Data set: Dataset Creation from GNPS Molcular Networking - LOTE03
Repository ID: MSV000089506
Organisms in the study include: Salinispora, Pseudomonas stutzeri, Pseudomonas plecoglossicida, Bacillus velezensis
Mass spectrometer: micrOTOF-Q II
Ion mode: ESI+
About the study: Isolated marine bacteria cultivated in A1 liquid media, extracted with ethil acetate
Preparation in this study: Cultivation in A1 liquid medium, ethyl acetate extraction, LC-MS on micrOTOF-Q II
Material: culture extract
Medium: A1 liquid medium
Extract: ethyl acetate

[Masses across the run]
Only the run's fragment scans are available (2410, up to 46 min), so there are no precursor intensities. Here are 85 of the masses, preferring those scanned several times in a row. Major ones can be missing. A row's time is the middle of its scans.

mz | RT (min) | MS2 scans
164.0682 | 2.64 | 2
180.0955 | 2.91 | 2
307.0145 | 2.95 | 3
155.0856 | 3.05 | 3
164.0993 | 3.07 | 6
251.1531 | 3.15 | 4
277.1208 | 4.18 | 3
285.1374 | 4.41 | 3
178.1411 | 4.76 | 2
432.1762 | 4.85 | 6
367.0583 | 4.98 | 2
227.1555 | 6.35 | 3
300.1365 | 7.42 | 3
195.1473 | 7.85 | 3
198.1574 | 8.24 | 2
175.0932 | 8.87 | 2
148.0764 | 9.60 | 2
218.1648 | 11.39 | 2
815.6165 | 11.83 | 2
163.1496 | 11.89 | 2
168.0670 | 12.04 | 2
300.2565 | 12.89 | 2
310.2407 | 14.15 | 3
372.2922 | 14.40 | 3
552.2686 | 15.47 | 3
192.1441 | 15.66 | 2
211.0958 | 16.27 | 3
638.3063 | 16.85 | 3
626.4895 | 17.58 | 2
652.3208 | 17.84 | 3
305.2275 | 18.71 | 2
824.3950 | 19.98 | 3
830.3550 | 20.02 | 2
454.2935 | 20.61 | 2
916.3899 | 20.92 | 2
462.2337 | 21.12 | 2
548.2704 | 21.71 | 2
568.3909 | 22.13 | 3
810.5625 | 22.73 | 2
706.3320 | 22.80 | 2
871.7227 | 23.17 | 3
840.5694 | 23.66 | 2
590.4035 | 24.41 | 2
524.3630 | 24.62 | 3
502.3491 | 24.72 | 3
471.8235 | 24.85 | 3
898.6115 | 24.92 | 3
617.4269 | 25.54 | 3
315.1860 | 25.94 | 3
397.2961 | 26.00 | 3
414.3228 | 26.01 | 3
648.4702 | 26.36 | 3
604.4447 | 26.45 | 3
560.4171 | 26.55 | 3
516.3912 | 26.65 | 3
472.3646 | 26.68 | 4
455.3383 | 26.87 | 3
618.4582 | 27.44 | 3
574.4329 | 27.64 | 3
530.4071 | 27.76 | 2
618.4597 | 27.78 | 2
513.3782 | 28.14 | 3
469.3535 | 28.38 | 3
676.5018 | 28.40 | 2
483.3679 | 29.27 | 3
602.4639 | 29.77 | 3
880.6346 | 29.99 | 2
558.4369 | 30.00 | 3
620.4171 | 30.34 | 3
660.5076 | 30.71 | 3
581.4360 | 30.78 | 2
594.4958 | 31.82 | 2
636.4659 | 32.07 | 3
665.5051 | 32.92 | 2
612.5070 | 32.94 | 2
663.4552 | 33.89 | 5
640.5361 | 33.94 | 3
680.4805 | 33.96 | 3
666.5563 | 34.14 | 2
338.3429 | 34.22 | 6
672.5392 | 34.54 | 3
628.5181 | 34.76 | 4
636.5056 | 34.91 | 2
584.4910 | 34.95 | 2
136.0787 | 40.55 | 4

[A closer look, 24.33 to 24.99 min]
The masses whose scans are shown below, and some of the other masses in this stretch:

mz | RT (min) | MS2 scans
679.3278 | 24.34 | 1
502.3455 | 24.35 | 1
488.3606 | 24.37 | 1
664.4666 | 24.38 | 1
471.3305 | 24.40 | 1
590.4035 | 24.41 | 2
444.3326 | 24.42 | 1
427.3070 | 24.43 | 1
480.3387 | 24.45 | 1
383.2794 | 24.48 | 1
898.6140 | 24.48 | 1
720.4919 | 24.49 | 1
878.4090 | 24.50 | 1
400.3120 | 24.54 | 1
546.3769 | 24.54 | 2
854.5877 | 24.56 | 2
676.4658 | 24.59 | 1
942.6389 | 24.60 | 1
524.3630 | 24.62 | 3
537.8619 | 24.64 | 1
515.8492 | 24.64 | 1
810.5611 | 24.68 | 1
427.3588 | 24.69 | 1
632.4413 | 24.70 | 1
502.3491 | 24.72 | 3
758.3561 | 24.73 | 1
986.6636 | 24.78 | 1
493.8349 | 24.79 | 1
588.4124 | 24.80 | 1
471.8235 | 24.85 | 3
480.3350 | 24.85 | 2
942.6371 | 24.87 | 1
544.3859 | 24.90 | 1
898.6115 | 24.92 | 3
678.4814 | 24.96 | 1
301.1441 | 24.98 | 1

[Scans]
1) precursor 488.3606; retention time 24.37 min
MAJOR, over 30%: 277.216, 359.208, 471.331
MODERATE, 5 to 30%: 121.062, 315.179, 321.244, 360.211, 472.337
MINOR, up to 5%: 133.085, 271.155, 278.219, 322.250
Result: [M+NH4]+ of C26H46O7, probably CC(C)(C)CC(C)(C)c1ccc(OCCOCCOCCOCCOCCOCCO)cc1.
Peak formulas, by exact mass: 471.331 C26H47O7+ (loss of NH3) | 359.208 C18H31O7+ (*c1ccc(OCCOCCOCCOCCOCCOCCO)cc1) | 315.179 C16H27O6+
Ranked candidates for C26H46O7 [M+NH4]+: CC(C)(C)CC(C)(C)c1ccc(OCCOCCOCCOCCOCCOCCO)cc1: 0.74 | not listed: 0.26

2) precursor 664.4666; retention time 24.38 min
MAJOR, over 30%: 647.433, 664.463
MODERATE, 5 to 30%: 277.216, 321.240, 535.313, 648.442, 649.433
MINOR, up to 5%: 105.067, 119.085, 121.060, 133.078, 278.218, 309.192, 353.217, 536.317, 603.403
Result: Ion C34H66NO11+, likely [M+NH4]+ of C34H62O11; structure open.
Peak formulas, by exact mass: 664.463 C34H66NO11+ (precursor) | 647.433 C34H63O11+ (loss of NH3) | 535.313 C26H47O11+ | 321.240 C20H33O3+ | 309.192 C14H29O7+ | 277.216 C18H29O2+
Ranked candidates for C34H62O11 [M+NH4]+: Oxtoxynol-10, CC(C)(C)CC(C)(C)c1ccc(OCCOCCOCCOCCOCCOCCOCCOCCOCCOCCO)cc1: 0.48 | CCCCCC(C)(C)c1ccc(OCCOCCOCCOCCOCCOCCOCCOCCOCCOCCO)cc1: 0.07 | CCCCCCCCc1ccc(OCCOCCOCCOCCOCCOCCOCCOCCOCCOCCO)cc1: 0.04 | CCCCCCCCc1ccccc1OCCOCCOCCOCCOCCOCCOCCOCCOCCOCCO: 0.04 | not listed: 0.37

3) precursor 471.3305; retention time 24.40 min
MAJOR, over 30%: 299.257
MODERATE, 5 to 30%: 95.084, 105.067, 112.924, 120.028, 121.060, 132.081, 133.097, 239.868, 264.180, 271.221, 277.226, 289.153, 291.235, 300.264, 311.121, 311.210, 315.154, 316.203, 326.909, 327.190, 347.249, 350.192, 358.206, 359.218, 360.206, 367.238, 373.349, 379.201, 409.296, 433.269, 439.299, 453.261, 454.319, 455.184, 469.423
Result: Appears at about the same time as scan 1, and together they fit one molecule, C26H46O7, as [M+NH4]+ there and [M+H]+ here. That would make the ion C26H47O7+.
Peak formulas, by exact mass: 409.296 C24H41O5+ (loss of C2H6O2) | 311.210 C14H31O7+ | 299.257 C18H35O3+ | 291.235 C19H31O2+

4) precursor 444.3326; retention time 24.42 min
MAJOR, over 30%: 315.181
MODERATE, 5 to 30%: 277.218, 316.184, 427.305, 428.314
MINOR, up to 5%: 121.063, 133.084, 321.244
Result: [M+NH4]+ of C24H42O6, probably CC(C)(C)CC(C)(C)c1ccc(OCCOCCOCCOCCOCCO)cc1.
Peak formulas, by exact mass: 427.305 C24H43O6+ (loss of NH3) | 315.181 C16H27O6+ (*c1ccc(OCCOCCOCCOCCOCCO)cc1) | 121.063 C8H9O+
Ranked candidates for C24H42O6 [M+NH4]+: CC(C)(C)CC(C)(C)c1ccc(OCCOCCOCCOCCOCCO)cc1: 0.74 | not listed: 0.26

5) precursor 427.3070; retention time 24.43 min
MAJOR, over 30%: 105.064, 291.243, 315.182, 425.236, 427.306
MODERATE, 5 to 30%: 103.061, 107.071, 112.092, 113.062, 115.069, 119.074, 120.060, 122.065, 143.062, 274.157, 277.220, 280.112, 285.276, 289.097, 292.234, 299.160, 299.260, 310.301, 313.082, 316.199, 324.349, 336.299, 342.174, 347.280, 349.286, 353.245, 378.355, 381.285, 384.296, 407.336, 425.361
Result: Comes out with scan 4, and the two masses fit one molecule, C24H42O6, as [M+NH4]+ there and [M+H]+ here. The ion is then C24H43O6+.

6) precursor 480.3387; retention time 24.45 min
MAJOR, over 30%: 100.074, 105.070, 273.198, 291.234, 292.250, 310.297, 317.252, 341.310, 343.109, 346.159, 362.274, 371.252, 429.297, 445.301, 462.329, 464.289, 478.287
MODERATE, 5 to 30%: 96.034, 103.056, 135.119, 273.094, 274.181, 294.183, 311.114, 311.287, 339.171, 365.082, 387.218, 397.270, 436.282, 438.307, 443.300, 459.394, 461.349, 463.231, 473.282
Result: Neutral losses: H2O to 462.329, H2O + NH3 to 445.301. Low-mass fragments fit 135.119 C10H15+.

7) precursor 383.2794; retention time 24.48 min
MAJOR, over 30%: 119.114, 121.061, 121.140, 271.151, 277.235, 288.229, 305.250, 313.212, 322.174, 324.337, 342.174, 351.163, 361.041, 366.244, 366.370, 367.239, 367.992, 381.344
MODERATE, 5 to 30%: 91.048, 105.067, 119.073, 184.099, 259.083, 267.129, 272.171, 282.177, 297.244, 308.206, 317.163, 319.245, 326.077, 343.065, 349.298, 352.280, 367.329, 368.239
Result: Ion formula probably C22H39O5+. Another ion of the same compound would help confirm this. Some main peaks are unassigned, so the spectrum may be mixed.

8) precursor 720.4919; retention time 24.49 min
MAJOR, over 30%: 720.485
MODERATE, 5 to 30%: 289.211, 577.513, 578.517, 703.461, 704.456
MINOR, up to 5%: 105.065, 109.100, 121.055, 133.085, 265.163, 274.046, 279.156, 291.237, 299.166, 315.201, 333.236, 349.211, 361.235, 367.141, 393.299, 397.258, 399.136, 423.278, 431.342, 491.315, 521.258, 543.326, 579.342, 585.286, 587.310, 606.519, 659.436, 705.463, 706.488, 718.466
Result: Neutral losses: NH3 to 703.461. Low-mass fragments fit 105.065 C3H9N2O2+.

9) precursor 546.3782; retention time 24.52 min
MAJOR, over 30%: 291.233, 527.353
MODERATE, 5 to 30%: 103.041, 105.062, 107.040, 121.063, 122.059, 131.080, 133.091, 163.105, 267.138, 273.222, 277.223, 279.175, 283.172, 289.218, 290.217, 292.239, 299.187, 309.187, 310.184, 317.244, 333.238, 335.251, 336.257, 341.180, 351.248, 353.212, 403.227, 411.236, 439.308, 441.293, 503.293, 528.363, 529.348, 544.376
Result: Neutral losses: H2O to 528.363. Low-mass fragments fit 131.080 C5H11N2O2+. Tentative formulas, best first: C31H52N3O3S+, score 0.09.

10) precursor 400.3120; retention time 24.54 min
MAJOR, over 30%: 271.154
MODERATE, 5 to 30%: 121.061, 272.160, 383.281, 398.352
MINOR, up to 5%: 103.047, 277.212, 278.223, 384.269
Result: [M+NH4]+ of C22H38O5; a weak lead is Triton X-45(n=4), CC(C)(C)CC(C)(C)c1ccc(OCCOCCOCCOCCO)cc1 or something close to it.
Peak formulas, by exact mass: 383.281 C22H39O5+ (loss of NH3) | 271.154 C14H23O5+
Ranked candidates for C22H38O5 [M+NH4]+: Triton X-45(n=4), CC(C)(C)CC(C)(C)c1ccc(OCCOCCOCCOCCO)cc1: 0.42 | CCCCCC(C)(C)c1ccc(OCCOCCOCCOCCO)cc1: 0.03 | not listed: 0.55

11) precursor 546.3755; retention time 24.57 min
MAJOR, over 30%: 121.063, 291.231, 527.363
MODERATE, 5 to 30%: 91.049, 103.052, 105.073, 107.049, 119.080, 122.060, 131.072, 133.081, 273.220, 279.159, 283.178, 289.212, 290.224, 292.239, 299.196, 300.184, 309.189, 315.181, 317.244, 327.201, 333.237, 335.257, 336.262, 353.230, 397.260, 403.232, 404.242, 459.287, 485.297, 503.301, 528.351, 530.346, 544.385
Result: Tentative formulas, best first: C27H52N3O8+, score 0.11.

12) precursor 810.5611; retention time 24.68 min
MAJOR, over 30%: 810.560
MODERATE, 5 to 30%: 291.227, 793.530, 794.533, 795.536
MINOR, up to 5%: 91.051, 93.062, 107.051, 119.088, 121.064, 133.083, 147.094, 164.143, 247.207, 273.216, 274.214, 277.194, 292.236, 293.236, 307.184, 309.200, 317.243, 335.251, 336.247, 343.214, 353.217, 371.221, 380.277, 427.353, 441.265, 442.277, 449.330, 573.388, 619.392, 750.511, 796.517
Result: Ion formula probably C41H80NO14+.
Peak formulas, by exact mass: 810.560 C41H80NO14+ (precursor) | 794.533 C40H76NO14+ (loss of CH4) | 793.530 C41H77O14+ (loss of NH3) | 573.388 C27H57O12+ | 353.217 C16H33O8+ | 247.207 C17H27O+ | 121.064 C8H9O+ | 107.051 C7H7O+

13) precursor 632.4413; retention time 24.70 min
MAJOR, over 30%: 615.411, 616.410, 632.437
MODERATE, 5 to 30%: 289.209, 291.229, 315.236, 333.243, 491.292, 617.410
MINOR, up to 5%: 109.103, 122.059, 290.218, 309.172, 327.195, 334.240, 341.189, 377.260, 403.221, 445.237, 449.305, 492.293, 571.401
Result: Neutral losses: NH3 to 615.411. Low-mass fragments fit 109.103 C8H13+.

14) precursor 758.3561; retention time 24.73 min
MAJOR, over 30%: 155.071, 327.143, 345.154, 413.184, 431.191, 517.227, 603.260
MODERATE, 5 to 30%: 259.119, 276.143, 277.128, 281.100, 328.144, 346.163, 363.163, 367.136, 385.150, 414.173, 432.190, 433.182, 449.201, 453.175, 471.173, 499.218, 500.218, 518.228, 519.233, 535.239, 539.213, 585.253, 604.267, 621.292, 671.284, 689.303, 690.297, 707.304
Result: Tentative formulas, best first: C43H52NO11+, score 0.12.

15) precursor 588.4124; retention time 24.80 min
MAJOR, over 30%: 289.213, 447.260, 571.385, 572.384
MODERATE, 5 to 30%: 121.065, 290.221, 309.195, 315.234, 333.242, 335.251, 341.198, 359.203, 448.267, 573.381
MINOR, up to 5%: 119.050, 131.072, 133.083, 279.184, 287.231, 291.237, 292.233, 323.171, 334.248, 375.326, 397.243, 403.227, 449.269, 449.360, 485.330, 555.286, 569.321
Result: Neutral losses: NH3 to 571.385.

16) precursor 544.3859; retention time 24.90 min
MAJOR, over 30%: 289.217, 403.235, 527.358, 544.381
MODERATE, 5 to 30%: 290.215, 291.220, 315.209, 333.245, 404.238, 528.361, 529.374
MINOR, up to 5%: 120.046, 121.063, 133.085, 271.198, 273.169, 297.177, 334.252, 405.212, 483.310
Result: Neutral losses: NH3 to 527.358.

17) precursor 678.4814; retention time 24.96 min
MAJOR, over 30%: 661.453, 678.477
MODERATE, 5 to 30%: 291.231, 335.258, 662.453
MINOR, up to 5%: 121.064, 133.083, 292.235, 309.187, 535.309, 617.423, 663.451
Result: Ion formula C35H68NO11+; adduct and structure open.
Peak formulas, by exact mass: 678.477 C35H68NO11+ (precursor) | 662.453 C34H64NO11+ (loss of CH4) | 661.453 C35H65O11+ (loss of NH3) | 535.309 C26H47O11+ | 335.258 C21H35O3+ | 291.231 C19H31O2+ | 121.064 C8H9O+

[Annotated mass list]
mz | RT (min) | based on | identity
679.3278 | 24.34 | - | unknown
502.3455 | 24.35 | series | probably a PEG-type polymer or detergent, in a series 44.026 Da apart in neutral mass
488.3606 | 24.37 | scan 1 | likely CC(C)(C)CC(C)(C)c1ccc(OCCOCCOCCOCCOCCOCCO)cc1, C26H46O7 [M+NH4]+, usually a lab contaminant
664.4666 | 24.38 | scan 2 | probably C34H62O11 [M+NH4]+, in a PEG-type series, so probably a contaminant
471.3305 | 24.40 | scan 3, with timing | probably [M+H]+ of the molecule that gives 488.3606 (C26H46O7), usually a lab contaminant
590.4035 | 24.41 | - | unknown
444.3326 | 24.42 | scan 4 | likely CC(C)(C)CC(C)(C)c1ccc(OCCOCCOCCOCCOCCO)cc1, C24H42O6 [M+NH4]+, usually a lab contaminant
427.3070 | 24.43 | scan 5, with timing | probably [M+H]+ of the molecule that gives 444.3326 (likely CC(C)(C)CC(C)(C)c1ccc(OCCOCCOCCOCCOCCO)cc1), usually a lab contaminant
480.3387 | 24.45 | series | probably a PEG-type polymer or detergent, in a series 44.026 Da apart in neutral mass
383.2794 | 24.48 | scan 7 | tentatively C22H39O5+ (the spectrum may be mixed)
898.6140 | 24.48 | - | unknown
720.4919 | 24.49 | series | probably a PEG-type polymer or detergent, in a series 44.026 Da apart in neutral mass
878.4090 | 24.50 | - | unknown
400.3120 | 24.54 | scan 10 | tentatively Triton X-45(n=4) or an isomer, C22H38O5 [M+NH4]+, usually a lab contaminant
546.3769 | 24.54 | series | probably a PEG-type polymer or detergent, in a series 44.026 Da apart in neutral mass
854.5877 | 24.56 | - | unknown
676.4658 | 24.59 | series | probably a PEG-type polymer or detergent, in a series 44.026 Da apart in neutral mass
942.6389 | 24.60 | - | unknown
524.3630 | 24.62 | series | probably a PEG-type polymer or detergent, in a series 44.026 Da apart in neutral mass
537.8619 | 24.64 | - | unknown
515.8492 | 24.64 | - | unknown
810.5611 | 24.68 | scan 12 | tentatively C41H80NO14+
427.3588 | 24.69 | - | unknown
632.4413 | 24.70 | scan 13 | unknown
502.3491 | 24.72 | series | probably a PEG-type polymer or detergent, in a series 44.026 Da apart in neutral mass
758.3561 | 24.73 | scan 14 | unknown
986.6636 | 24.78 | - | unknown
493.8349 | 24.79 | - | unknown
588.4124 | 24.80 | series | probably a PEG-type polymer or detergent, in a series 44.026 Da apart in neutral mass
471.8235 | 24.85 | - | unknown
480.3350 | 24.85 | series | probably a PEG-type polymer or detergent, in a series 44.026 Da apart in neutral mass
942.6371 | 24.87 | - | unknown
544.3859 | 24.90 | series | probably a PEG-type polymer or detergent, in a series 44.026 Da apart in neutral mass
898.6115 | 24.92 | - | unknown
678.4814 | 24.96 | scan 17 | C35H68NO11+
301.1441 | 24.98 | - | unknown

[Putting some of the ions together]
- At 24.37 min, 2 masses probably come from one molecule, likely CC(C)(C)CC(C)(C)c1ccc(OCCOCCOCCOCCOCCOCCO)cc1 (C26H46O7), usually a lab contaminant: 488.3606 [M+NH4]+ and 471.3305 [M+H]+.
- At 24.42 min, 2 masses probably come from one molecule, likely CC(C)(C)CC(C)(C)c1ccc(OCCOCCOCCOCCOCCO)cc1 (C24H42O6), usually a lab contaminant: 444.3326 [M+NH4]+ and 427.3070 [M+H]+.